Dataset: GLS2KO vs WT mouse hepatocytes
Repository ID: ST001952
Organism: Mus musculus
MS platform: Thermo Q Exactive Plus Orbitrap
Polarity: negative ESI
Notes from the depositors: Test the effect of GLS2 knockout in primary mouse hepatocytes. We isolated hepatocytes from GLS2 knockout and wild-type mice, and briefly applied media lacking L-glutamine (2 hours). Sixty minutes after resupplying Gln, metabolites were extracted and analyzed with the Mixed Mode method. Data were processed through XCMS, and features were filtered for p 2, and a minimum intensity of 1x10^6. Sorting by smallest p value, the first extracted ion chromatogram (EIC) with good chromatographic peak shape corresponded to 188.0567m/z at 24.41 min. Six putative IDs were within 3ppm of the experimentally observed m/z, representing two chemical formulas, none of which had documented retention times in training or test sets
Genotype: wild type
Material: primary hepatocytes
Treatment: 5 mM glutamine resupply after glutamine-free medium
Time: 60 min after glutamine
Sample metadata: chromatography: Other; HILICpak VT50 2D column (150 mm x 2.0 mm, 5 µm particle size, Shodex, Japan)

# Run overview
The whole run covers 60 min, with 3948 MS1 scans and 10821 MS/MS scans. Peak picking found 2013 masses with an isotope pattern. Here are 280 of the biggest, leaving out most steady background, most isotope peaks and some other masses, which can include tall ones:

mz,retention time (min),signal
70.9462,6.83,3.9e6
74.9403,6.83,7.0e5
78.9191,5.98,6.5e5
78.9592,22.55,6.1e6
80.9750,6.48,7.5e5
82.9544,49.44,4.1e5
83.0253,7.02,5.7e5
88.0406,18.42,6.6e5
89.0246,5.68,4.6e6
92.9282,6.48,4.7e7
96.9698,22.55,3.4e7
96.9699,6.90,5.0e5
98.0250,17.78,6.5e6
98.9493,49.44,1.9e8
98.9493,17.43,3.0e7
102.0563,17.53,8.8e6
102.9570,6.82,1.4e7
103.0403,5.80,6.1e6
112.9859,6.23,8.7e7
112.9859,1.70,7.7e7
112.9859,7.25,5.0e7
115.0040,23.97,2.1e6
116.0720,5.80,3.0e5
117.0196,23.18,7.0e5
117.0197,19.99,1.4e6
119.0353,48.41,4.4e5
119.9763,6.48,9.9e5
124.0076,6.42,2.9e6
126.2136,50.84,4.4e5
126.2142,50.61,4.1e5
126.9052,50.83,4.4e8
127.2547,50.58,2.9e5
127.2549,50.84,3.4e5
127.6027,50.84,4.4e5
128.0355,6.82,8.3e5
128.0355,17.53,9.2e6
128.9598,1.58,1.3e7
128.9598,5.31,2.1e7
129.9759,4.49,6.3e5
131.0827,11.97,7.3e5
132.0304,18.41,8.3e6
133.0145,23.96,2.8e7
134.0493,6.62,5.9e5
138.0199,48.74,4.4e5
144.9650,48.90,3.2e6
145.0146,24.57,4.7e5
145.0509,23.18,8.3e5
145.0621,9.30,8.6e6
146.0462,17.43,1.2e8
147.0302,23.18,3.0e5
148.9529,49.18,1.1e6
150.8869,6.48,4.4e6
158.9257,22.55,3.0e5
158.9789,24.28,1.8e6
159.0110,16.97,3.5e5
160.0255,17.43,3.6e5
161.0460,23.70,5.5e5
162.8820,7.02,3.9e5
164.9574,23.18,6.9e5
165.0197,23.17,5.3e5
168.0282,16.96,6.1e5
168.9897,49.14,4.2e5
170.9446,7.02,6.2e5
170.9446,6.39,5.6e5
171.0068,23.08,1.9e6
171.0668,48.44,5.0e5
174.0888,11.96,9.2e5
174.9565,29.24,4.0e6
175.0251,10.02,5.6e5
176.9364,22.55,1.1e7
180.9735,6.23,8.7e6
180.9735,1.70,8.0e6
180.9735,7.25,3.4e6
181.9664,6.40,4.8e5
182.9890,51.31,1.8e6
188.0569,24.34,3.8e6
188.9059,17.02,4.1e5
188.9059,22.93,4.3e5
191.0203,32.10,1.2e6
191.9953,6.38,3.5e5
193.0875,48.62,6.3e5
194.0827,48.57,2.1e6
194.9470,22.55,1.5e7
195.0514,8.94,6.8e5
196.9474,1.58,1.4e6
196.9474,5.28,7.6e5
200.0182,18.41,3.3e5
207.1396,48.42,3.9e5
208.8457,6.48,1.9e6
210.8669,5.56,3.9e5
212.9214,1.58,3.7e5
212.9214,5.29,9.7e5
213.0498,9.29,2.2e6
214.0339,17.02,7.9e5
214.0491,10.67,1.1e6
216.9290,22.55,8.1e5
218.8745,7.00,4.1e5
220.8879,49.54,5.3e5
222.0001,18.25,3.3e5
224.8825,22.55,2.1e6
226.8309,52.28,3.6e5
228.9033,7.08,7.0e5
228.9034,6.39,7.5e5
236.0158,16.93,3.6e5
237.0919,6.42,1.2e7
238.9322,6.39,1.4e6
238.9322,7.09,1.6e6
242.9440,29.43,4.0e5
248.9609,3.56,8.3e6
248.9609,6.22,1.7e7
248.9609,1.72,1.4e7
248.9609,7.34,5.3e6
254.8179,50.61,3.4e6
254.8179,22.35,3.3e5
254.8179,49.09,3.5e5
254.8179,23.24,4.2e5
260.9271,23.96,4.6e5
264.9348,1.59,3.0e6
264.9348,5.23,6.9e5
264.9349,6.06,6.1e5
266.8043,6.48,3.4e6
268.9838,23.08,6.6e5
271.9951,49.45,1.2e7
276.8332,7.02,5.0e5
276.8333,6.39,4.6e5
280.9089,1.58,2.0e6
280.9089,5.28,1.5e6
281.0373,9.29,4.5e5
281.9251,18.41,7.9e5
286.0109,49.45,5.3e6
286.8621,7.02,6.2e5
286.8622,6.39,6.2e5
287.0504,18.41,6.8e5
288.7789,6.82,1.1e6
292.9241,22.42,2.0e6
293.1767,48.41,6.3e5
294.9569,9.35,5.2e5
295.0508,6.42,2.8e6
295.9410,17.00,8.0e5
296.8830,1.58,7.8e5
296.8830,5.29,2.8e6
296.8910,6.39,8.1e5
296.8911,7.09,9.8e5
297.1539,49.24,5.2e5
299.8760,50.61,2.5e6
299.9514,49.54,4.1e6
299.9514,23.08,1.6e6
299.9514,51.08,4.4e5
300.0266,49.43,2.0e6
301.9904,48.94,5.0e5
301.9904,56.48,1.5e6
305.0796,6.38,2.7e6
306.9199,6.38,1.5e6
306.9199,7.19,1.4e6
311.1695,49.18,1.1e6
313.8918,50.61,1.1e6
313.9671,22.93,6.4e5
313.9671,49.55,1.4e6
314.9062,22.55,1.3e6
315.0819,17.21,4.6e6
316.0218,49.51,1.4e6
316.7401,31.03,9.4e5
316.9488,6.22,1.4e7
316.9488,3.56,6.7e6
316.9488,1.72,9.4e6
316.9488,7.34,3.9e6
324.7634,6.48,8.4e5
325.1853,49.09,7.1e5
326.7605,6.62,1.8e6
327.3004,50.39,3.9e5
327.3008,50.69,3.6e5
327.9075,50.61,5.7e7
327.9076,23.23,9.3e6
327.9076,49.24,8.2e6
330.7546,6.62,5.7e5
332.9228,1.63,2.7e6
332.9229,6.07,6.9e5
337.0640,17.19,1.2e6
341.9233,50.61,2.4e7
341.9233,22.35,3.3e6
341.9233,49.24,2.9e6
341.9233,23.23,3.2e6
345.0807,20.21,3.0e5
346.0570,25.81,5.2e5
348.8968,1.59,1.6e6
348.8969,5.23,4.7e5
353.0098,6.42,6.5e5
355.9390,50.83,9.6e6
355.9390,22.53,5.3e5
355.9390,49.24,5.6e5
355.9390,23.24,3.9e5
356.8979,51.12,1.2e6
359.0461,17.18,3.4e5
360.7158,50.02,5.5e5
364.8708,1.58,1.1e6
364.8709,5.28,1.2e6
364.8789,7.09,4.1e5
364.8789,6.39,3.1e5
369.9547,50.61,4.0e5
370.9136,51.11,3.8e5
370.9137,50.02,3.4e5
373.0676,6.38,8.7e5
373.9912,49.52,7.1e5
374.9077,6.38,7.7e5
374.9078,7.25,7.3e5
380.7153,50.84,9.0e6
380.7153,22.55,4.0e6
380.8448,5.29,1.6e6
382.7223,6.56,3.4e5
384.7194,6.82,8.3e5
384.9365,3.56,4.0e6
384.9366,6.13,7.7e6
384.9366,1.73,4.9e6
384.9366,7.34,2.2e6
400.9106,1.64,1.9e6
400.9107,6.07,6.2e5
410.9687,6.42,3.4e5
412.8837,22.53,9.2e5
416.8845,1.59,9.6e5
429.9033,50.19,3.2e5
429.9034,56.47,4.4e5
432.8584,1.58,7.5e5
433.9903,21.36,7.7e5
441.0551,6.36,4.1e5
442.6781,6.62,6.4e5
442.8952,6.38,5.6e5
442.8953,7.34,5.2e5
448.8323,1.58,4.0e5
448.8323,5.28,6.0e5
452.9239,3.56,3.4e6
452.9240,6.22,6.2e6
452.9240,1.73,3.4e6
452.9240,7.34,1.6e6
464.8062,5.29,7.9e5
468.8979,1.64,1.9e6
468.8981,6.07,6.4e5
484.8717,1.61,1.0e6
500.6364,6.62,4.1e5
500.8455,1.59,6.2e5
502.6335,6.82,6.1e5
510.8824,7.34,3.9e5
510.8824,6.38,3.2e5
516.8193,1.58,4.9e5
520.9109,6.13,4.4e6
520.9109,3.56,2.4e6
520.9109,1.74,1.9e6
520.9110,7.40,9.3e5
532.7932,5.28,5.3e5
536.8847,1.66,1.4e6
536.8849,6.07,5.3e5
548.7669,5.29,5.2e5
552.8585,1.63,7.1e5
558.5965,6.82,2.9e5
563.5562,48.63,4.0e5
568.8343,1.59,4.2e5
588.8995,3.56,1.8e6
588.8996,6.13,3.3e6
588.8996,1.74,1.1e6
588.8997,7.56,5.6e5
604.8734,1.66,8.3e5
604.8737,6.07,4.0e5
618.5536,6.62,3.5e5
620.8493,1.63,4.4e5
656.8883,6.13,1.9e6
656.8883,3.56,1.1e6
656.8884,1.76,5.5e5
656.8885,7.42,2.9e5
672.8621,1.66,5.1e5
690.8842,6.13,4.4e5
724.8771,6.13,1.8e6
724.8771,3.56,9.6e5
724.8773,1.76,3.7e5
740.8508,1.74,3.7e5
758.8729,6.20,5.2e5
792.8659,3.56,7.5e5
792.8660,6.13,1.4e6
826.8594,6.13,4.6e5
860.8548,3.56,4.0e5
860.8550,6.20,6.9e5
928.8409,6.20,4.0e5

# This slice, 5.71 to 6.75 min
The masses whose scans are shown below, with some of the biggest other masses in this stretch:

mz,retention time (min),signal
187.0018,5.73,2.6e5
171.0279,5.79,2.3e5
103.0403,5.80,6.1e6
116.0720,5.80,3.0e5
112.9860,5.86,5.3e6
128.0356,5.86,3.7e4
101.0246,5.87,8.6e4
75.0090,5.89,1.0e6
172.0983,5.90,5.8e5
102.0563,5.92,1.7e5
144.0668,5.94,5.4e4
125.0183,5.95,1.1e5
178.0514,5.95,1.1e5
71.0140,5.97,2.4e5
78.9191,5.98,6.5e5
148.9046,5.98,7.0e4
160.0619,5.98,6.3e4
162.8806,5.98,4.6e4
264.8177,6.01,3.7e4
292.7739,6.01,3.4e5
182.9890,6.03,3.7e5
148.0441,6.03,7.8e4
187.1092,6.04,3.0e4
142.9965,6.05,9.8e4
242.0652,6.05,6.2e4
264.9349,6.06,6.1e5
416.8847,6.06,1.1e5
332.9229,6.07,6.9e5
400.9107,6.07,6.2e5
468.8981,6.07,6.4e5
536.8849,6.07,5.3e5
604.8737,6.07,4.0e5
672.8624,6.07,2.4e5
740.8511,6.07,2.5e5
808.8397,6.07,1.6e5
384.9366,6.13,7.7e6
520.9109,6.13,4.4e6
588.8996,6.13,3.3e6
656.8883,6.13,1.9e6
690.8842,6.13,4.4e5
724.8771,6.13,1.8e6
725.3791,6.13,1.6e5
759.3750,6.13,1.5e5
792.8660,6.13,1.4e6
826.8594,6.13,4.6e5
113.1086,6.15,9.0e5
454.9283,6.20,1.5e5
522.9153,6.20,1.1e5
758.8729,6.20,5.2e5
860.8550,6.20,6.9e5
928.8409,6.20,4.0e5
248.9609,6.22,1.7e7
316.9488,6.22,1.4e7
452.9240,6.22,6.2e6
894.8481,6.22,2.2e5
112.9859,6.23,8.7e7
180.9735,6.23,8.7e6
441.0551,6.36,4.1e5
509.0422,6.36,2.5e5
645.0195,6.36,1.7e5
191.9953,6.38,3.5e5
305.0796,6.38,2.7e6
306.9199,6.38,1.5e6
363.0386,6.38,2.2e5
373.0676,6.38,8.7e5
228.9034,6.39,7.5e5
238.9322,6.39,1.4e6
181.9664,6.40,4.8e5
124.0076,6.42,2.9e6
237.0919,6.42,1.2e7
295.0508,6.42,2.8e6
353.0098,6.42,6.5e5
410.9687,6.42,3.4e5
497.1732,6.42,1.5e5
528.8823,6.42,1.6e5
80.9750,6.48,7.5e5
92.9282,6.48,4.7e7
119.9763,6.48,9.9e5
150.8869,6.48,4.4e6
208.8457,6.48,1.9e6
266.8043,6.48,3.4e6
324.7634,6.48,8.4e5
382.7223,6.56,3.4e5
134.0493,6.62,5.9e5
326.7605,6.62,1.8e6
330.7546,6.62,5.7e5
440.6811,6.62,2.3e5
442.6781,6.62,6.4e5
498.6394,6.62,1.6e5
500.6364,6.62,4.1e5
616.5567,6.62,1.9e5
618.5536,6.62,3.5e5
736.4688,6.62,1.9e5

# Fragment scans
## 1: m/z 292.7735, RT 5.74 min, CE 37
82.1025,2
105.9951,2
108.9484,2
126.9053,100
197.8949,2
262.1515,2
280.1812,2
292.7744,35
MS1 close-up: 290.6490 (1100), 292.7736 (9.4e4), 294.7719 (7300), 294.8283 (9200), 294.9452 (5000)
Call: Reads as inorganic or metal-containing ion.

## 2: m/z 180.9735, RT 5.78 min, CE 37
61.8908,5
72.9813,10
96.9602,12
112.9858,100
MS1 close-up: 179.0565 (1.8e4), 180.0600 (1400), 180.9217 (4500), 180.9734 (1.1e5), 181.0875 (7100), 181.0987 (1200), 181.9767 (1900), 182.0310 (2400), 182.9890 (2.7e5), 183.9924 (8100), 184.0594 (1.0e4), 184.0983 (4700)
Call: Tentatively Trifluoroacetic acid, O=C(O)C(F)(F)F (C2HF3O2, [M-H+HCOONa]-). This ion alone may not settle the call.
Peak formulas, by exact mass: 112.9858 C2F3O2- (CHNaO2 lost)

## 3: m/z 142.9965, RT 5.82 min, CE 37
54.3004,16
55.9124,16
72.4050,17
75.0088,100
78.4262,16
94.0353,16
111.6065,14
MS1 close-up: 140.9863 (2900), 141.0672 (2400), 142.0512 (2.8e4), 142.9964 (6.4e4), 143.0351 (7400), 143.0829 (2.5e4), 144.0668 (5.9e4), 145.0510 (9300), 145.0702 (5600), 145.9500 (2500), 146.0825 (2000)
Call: Tentatively Glycolic acid, O=C(O)CO (C2H4O3, [M-H+HCOONa]-). This ion alone may not settle the call.
Peak formulas, by exact mass: 75.0088 C2H3O3- (CHNaO2 lost)

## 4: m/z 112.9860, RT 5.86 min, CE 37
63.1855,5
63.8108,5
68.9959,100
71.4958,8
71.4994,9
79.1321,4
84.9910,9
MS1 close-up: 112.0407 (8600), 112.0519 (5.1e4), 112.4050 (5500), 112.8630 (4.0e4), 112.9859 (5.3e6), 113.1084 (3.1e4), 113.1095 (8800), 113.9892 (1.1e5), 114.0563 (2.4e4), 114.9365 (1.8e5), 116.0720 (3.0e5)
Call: Tentatively Trifluoroacetic acid, O=C(O)C(F)(F)F or a related isomer (C2HF3O2, [M-H]-).
Peak formulas, by exact mass: 68.9959 CF3- (CO2 lost) | 84.9910 CF3O- (CO lost)
Chance of each structure for C2HF3O2 [M-H]-: Trifluoroacetic acid, O=C(O)C(F)(F)F: 48% | not listed: 52%

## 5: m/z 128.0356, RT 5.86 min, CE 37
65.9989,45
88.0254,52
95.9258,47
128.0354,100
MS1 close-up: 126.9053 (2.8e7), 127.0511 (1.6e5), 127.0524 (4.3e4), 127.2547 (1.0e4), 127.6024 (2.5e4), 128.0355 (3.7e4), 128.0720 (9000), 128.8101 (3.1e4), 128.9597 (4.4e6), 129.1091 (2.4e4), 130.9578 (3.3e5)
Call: Best ion formula, uncertain: C5H6NO3-. The spectrum may be mixed.

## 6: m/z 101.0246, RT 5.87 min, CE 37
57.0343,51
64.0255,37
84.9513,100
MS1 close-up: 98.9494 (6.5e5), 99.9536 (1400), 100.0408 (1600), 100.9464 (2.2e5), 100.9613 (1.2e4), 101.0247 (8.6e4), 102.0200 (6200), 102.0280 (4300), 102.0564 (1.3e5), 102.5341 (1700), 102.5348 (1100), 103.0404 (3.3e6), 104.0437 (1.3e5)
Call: Ion C4H5O3-, likely [M-H]- of C4H6O3; structure open. The spectrum may be mixed.

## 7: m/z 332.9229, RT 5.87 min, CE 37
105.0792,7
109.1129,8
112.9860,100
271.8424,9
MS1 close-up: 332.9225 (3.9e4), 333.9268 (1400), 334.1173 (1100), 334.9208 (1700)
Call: Reads as inorganic or metal-containing ion.

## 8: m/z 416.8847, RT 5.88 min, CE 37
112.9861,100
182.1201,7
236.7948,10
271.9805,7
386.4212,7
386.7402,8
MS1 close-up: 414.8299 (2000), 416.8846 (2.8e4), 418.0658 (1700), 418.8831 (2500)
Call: Reads as inorganic or metal-containing ion.

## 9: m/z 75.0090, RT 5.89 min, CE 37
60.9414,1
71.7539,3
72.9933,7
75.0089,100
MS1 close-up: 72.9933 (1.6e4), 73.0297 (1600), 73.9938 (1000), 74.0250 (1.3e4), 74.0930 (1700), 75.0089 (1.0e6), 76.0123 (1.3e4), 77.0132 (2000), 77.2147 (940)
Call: Composition C2H3O3-; not identified further. Possibly formed in the source.

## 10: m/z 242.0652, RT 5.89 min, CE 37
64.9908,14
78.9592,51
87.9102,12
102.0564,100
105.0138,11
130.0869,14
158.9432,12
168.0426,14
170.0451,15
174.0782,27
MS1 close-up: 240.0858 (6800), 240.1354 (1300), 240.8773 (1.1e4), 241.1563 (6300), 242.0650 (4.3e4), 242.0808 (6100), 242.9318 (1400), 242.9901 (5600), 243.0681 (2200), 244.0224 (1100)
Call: Ion C8H13NNaO6-, likely [M-H+HCOONa]- of C7H13NO4; structure open. Likely class: Carboxylic acids and derivatives. This ion alone may not settle the call.
Peak formulas, by exact mass: 102.0564 C4H8NO2- | 130.0869 C6H12NO2- | 168.0426 C8H8O4-• | 174.0782 C7H12NO4- (CHNaO2 lost)

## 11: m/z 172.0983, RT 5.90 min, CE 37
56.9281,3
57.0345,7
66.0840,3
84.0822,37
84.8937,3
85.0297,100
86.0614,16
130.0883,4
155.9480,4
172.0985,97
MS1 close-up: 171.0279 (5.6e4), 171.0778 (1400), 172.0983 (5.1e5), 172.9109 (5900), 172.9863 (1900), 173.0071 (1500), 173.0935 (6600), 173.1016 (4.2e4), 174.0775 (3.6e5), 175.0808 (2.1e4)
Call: Ion C8H14NO3-, likely [M-H]- of C8H15NO3; structure open.
Peak formulas, by exact mass: 57.0345 C3H5O- | 84.0822 C5H10N- (C3H4O3 lost) | 85.0297 C4H5O2- (C4H9NO lost) | 86.0614 C4H8NO- (C4H6O2 lost) | 172.0985 precursor
Chance of each structure for C8H15NO3 [M-H]-: CC(C)(C(=O)O)N1CCOCC1: 33% | not listed: 67%

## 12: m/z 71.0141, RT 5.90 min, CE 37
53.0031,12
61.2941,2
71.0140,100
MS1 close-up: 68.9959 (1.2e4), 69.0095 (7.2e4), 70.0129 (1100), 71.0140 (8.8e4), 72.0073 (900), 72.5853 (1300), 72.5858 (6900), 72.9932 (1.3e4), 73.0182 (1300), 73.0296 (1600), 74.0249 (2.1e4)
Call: Ion C3H3O2-, likely [M-H]- of C3H4O2; structure open. This scan alone may not settle the call.
Peak formulas, by exact mass: 53.0031 C3HO- (H2O lost) | 71.0140 precursor
Chance of each structure for C3H4O2 [M-H]-: Acrylic acid, C=CC(=O)O: 38% | Malondialdehyde, O=CCC=O: 10% | 2-Hydroxyprop-2-enal, C=C(O)C=O: 8% | cycloprop-2-ene-1,2-diol, OC1=CC1O: 6% | 3-methylideneoxiran-2-ol, C=C1OC1O: 5% | not listed: 33%

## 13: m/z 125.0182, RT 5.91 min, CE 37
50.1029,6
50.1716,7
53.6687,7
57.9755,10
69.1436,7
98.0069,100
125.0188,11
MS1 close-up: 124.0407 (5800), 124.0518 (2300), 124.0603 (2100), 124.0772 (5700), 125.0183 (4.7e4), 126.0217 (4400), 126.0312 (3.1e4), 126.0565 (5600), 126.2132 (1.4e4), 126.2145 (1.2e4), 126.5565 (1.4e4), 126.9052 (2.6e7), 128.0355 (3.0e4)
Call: Ion C5H5N2S-, likely [M-H]- of C5H6N2S; structure open.
Peak formulas, by exact mass: 57.9755 CNS- (C4H5N lost) | 98.0069 C4H4NS- (HCN lost) | 125.0188 precursor
Chance of each structure for C5H6N2S [M-H]-: 2-isothiocyanato-2-methylpropanenitrile, CC(C)(C#N)N=C=S: 7% | CCC(C#N)SC#N (in silico): 4% | not listed: 89%

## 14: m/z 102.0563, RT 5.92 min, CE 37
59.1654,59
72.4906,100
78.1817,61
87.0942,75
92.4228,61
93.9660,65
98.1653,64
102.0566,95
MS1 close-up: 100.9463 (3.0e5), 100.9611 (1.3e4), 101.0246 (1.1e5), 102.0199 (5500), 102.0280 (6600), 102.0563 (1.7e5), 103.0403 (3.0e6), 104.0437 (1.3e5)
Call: Best ion formula, uncertain: C4H8NO2-. Possibly formed in the source. Some main peaks are unassigned, so the spectrum may be mixed.

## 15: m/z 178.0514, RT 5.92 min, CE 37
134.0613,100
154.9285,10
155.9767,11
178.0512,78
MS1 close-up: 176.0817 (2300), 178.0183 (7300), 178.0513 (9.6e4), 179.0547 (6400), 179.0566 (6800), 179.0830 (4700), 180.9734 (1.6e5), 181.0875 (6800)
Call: Ion C9H8NO3-, likely [M-H]- of C9H9NO3; structure open.
Peak formulas, by exact mass: 134.0613 C8H8NO- (CO2 lost) | 178.0512 precursor

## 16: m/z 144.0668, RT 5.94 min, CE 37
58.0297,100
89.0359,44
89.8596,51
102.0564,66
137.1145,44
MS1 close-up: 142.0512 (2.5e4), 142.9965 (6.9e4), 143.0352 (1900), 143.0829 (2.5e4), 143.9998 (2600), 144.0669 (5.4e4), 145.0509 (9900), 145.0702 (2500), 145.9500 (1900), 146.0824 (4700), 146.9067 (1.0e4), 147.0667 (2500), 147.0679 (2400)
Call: Likely 4-acetamidobutanoate, CC(=O)NCCCC(=O)O or a close isomer (C6H11NO3, [M-H]-).
Peak formulas, by exact mass: 58.0297 C2H4NO- (C4H6O2 lost) | 102.0564 C4H8NO2- (C2H2O lost)
Chance of each structure for C6H11NO3 [M-H]-: 4-acetamidobutanoate, CC(=O)NCCCC(=O)O: 50% | 2-acetamidobutanoic acid, CCC(NC(C)=O)C(=O)O: 7% | not listed: 43%

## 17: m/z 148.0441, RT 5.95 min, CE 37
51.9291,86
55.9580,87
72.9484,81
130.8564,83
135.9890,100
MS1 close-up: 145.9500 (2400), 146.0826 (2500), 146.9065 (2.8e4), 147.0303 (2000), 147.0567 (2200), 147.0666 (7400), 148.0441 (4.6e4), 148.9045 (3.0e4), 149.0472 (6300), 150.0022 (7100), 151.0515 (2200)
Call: Best ion formula, uncertain: C5H10NO2S-. Some main peaks are unassigned, so the spectrum may be mixed.

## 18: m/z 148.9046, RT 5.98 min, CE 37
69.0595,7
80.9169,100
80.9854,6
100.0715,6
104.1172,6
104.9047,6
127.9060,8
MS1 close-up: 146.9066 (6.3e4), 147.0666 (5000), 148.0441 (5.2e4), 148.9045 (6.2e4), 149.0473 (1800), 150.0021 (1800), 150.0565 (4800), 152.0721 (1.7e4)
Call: Reads as inorganic or metal-containing ion.

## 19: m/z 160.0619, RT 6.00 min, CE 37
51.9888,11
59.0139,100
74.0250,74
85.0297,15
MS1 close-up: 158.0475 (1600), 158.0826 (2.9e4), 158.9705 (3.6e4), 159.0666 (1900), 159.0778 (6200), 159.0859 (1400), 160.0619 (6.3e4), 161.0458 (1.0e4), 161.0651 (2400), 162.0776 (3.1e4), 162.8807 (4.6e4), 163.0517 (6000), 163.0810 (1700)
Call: Composition C6H10NO4-; not identified further.
Peak formulas, by exact mass: 59.0139 C2H3O2- | 74.0250 C2H4NO2- (C4H6O2 lost) | 85.0297 C4H5O2- (C2H5NO2 lost)

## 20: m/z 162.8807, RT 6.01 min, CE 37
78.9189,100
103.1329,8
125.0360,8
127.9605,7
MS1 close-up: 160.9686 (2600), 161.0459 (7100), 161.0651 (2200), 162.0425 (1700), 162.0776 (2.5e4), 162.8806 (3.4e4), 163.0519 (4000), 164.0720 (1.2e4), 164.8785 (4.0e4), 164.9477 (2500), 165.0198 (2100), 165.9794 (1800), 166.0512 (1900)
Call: Reads as inorganic or metal-containing ion.

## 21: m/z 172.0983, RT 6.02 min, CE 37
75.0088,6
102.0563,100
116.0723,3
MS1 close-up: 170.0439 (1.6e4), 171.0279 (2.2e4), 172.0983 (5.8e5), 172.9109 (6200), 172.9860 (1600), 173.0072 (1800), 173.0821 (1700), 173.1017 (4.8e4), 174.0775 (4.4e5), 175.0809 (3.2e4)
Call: Ion C8H14NO3-, likely [M-H]- of C8H15NO3; structure open. Likely class: Carboxylic acids and derivatives.
Peak formulas, by exact mass: 75.0088 C2H3O3- (C6H11N lost) | 102.0563 C4H8NO2- (C4H6O lost)

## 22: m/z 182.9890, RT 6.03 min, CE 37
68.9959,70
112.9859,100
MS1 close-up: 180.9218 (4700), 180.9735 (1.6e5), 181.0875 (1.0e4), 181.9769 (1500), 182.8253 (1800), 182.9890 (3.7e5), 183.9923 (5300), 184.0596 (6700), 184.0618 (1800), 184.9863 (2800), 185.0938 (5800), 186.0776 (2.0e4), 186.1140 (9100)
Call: Best ion formula, uncertain: C3HF6O2-.
Peak formulas, by exact mass: 68.9959 CF3- | 112.9859 C2F3O2- (CHF3 lost)

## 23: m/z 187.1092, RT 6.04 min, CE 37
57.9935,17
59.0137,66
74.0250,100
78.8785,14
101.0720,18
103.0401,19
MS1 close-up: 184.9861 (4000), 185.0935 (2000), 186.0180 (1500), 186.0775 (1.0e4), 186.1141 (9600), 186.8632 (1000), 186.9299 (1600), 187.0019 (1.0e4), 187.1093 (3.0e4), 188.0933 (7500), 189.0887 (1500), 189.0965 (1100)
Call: Ion C8H15N2O3-, likely [M-H]- of C8H16N2O3; structure open. Likely class: Carboxylic acids and derivatives.
Peak formulas, by exact mass: 57.9935 CNO2- | 59.0137 C2H3O2- | 74.0250 C2H4NO2- | 101.0720 C4H9N2O- (C4H6O2 lost) | 103.0401 C4H7O3- (C4H8N2 lost)

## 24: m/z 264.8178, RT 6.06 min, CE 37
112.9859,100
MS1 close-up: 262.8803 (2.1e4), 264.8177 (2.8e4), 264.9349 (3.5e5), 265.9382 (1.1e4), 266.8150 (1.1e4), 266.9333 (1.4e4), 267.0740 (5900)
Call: Reads as inorganic or metal-containing ion. The spectrum may be mixed.

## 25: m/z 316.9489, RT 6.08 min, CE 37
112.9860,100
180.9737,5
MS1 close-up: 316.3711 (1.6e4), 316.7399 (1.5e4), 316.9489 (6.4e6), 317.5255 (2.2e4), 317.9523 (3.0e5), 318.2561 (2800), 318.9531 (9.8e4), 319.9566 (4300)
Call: Reads as inorganic or metal-containing ion. This scan alone may not settle the call.

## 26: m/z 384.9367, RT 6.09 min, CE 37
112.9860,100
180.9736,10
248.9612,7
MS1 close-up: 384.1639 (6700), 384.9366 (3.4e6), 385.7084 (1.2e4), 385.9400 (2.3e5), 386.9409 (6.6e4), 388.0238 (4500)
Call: Probably not a sample metabolite as such: salt cluster ion, C6O6F9Na2-.

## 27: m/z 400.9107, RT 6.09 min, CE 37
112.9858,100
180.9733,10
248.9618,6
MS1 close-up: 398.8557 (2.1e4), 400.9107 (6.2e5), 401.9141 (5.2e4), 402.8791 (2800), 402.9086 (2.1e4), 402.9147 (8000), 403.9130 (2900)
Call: Probably not a sample metabolite as such: salt cluster ion, C6O6F9NaK-.

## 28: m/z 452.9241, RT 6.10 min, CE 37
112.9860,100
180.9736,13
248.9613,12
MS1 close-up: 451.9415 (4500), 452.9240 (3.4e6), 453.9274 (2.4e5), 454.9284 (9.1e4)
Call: Reads as inorganic or metal-containing ion.

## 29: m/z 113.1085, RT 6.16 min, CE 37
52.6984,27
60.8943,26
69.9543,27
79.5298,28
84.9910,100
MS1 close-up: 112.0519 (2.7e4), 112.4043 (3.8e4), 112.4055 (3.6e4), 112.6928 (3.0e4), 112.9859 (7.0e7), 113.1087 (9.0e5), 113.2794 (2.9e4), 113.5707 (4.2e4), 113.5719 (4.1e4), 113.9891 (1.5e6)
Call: Best ion formula, uncertain: C6H13N2-. Some main peaks are unassigned, so the spectrum may be mixed. The spectrum may be mixed.

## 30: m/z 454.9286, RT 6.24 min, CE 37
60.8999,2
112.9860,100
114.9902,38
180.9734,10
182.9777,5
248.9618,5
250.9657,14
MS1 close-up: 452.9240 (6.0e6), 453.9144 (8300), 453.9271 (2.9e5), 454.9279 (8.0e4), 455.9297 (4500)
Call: Reads as inorganic or metal-containing ion.

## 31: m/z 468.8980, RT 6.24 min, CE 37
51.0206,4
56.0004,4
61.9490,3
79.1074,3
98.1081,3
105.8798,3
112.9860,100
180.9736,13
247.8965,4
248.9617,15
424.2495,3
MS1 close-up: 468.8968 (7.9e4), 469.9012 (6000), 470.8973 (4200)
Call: Probably not a sample metabolite as such: salt cluster ion, C7H3O10F6Na3K-.

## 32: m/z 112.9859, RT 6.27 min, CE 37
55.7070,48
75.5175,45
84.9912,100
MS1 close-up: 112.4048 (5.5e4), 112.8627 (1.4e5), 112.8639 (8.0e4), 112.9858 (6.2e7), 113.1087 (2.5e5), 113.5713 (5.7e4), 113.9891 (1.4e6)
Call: This mass peaks at the same time as that of scan 2, and the two masses fit one molecule, C2HF3O2, as [M-H+HCOONa]- there and [M-H]- here. [M-H]- of C2HF3O2, probably Trifluoroacetic acid, O=C(O)C(F)(F)F. This scan alone may not settle the call.
Peak formulas, by exact mass: 84.9912 CF3O- (CO lost)
Chance of each structure for C2HF3O2 [M-H]-: Trifluoroacetic acid, O=C(O)C(F)(F)F: 76% | not listed: 24%

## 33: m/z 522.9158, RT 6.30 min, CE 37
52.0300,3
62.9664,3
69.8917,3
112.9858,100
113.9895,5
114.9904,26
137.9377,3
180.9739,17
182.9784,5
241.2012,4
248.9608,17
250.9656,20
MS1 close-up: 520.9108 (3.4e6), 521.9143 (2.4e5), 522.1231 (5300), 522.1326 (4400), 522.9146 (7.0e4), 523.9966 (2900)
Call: Reads as inorganic or metal-containing ion.

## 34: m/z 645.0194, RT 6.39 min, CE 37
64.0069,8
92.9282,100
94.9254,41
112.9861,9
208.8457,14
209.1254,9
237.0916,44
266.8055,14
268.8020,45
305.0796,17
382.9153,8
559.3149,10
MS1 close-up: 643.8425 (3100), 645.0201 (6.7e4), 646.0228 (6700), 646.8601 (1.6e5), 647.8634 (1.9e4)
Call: Reads as inorganic or metal-containing ion.

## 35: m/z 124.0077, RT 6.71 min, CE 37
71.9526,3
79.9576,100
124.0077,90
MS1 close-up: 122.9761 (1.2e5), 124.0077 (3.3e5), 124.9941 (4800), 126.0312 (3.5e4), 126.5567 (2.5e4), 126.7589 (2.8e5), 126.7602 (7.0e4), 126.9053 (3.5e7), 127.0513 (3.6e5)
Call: Ion C2H6NO3S-, likely [M-H]- of C2H7NO3S; structure open.
Chance of each structure for C2H7NO3S [M-H]-: Taurine, NCCS(=O)(=O)O: 30% | not listed: 70%

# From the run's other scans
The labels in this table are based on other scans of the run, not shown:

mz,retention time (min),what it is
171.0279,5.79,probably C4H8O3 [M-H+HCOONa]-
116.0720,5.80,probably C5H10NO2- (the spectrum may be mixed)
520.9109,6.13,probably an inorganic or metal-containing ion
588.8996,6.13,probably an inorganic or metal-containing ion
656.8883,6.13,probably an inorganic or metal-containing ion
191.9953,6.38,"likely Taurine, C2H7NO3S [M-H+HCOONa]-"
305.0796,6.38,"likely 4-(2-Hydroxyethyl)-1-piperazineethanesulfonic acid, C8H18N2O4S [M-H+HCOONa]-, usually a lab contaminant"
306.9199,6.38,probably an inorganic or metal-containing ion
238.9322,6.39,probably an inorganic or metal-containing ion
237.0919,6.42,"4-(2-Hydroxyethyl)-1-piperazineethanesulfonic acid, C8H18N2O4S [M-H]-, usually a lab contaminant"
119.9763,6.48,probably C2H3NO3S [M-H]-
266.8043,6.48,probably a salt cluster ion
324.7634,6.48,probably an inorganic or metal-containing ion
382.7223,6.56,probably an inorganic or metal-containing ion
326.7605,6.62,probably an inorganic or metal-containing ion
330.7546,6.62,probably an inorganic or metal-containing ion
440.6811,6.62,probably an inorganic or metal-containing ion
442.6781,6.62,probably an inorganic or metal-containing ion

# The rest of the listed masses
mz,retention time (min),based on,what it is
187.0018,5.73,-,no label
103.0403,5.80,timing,probably [M-H]- of the molecule that gives 171.0279 (C4H8O3)
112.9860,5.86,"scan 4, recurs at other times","tentatively Trifluoroacetic acid or an isomer, C2HF3O2 [M-H]-, usually a lab contaminant (perhaps background, or a peak's tail)"
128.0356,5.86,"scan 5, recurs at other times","tentatively C5H6NO3- (the spectrum may be mixed) (perhaps background, or a peak's tail)"
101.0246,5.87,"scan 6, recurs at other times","probably C4H6O3 [M-H]- (the spectrum may be mixed) (perhaps background, or a peak's tail)"
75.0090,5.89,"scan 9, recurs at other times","probably C2H3O3- (perhaps background, or a peak's tail)"
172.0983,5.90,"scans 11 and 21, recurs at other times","probably C8H15NO3 [M-H]- (perhaps background, or a peak's tail)"
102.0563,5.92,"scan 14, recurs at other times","tentatively C4H8NO2- (the spectrum may be mixed) (perhaps background, or a peak's tail)"
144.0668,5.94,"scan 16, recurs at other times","likely 4-acetamidobutanoate or an isomer, C6H11NO3 [M-H]- (perhaps background, or a peak's tail)"
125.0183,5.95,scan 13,probably C5H6N2S [M-H]-
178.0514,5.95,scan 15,probably C9H9NO3 [M-H]-
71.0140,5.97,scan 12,probably C3H4O2 [M-H]-
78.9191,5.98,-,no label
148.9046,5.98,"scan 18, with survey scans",probably an isotope peak of 146.9066
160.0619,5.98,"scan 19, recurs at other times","C6H10NO4- (perhaps background, or a peak's tail)"
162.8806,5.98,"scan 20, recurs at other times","probably an inorganic or metal-containing ion (perhaps background, or a peak's tail)"
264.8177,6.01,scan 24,probably an inorganic or metal-containing ion
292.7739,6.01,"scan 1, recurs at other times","probably an inorganic or metal-containing ion (perhaps background, or a peak's tail)"
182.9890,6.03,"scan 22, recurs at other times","tentatively C3HF6O2- (perhaps background, or a peak's tail)"
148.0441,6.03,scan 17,tentatively C5H10NO2S- (the spectrum may be mixed)
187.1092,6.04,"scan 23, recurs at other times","probably C8H16N2O3 [M-H]- (perhaps background, or a peak's tail)"
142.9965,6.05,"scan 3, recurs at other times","tentatively Glycolic acid, C2H4O3 [M-H+HCOONa]- (perhaps background, or a peak's tail)"
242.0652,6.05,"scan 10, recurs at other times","probably C7H13NO4 [M-H+HCOONa]- (perhaps background, or a peak's tail)"
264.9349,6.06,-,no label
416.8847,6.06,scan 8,probably an inorganic or metal-containing ion
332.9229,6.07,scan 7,probably an inorganic or metal-containing ion
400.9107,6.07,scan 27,probably a salt cluster ion
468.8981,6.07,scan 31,probably a salt cluster ion
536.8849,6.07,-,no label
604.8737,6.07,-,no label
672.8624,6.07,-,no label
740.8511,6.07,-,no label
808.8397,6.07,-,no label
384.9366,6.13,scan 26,probably a salt cluster ion
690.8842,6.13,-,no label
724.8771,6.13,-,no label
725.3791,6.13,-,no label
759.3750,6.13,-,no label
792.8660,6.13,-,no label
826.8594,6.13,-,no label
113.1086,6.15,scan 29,tentatively C6H13N2- (the spectrum may be mixed)
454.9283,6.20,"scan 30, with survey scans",probably an isotope peak of 452.9240
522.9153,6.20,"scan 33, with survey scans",probably an isotope peak of 520.9109
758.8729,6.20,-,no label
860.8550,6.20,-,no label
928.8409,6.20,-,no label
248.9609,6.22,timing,"probably [2M+Na-2H]- of the molecule that gives 112.9859 (likely Trifluoroacetic acid), usually a lab contaminant"
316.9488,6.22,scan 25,probably an inorganic or metal-containing ion
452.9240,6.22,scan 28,probably an inorganic or metal-containing ion
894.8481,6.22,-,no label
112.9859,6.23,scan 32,"likely Trifluoroacetic acid, C2HF3O2 [M-H]-, usually a lab contaminant"
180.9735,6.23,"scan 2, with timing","probably [M-H+HCOONa]- of the molecule that gives 112.9859 (likely Trifluoroacetic acid), usually a lab contaminant"
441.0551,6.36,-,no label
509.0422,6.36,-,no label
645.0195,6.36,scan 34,probably an inorganic or metal-containing ion
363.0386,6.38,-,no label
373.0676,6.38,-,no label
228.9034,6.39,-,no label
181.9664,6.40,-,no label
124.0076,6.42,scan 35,probably C2H7NO3S [M-H]-
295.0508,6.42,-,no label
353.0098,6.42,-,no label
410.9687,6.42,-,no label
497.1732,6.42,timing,"probably [2M+Na-2H]- of the molecule that gives 237.0919 (C8H18N2O4S), usually a lab contaminant"
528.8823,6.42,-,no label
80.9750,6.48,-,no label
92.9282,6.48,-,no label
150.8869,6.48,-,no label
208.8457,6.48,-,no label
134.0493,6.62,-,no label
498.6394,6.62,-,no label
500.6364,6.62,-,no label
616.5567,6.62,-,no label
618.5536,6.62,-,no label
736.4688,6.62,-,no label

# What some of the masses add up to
- At 5.79 min, 2 masses probably come from one molecule, C4H8O3: 171.0279 [M-H+HCOONa]- and 103.0403 [M-H]-.
- At 6.23 min, 3 masses probably come from one molecule, likely Trifluoroacetic acid (C2HF3O2), usually a lab contaminant: 112.9859 [M-H]-, 180.9735 [M-H+HCOONa]- and 248.9609 [2M+Na-2H]-.
- At 6.42 min, 2 masses probably come from one molecule, 4-(2-Hydroxyethyl)-1-piperazineethanesulfonic acid (C8H18N2O4S), usually a lab contaminant: 237.0919 [M-H]- and 497.1732 [2M+Na-2H]-.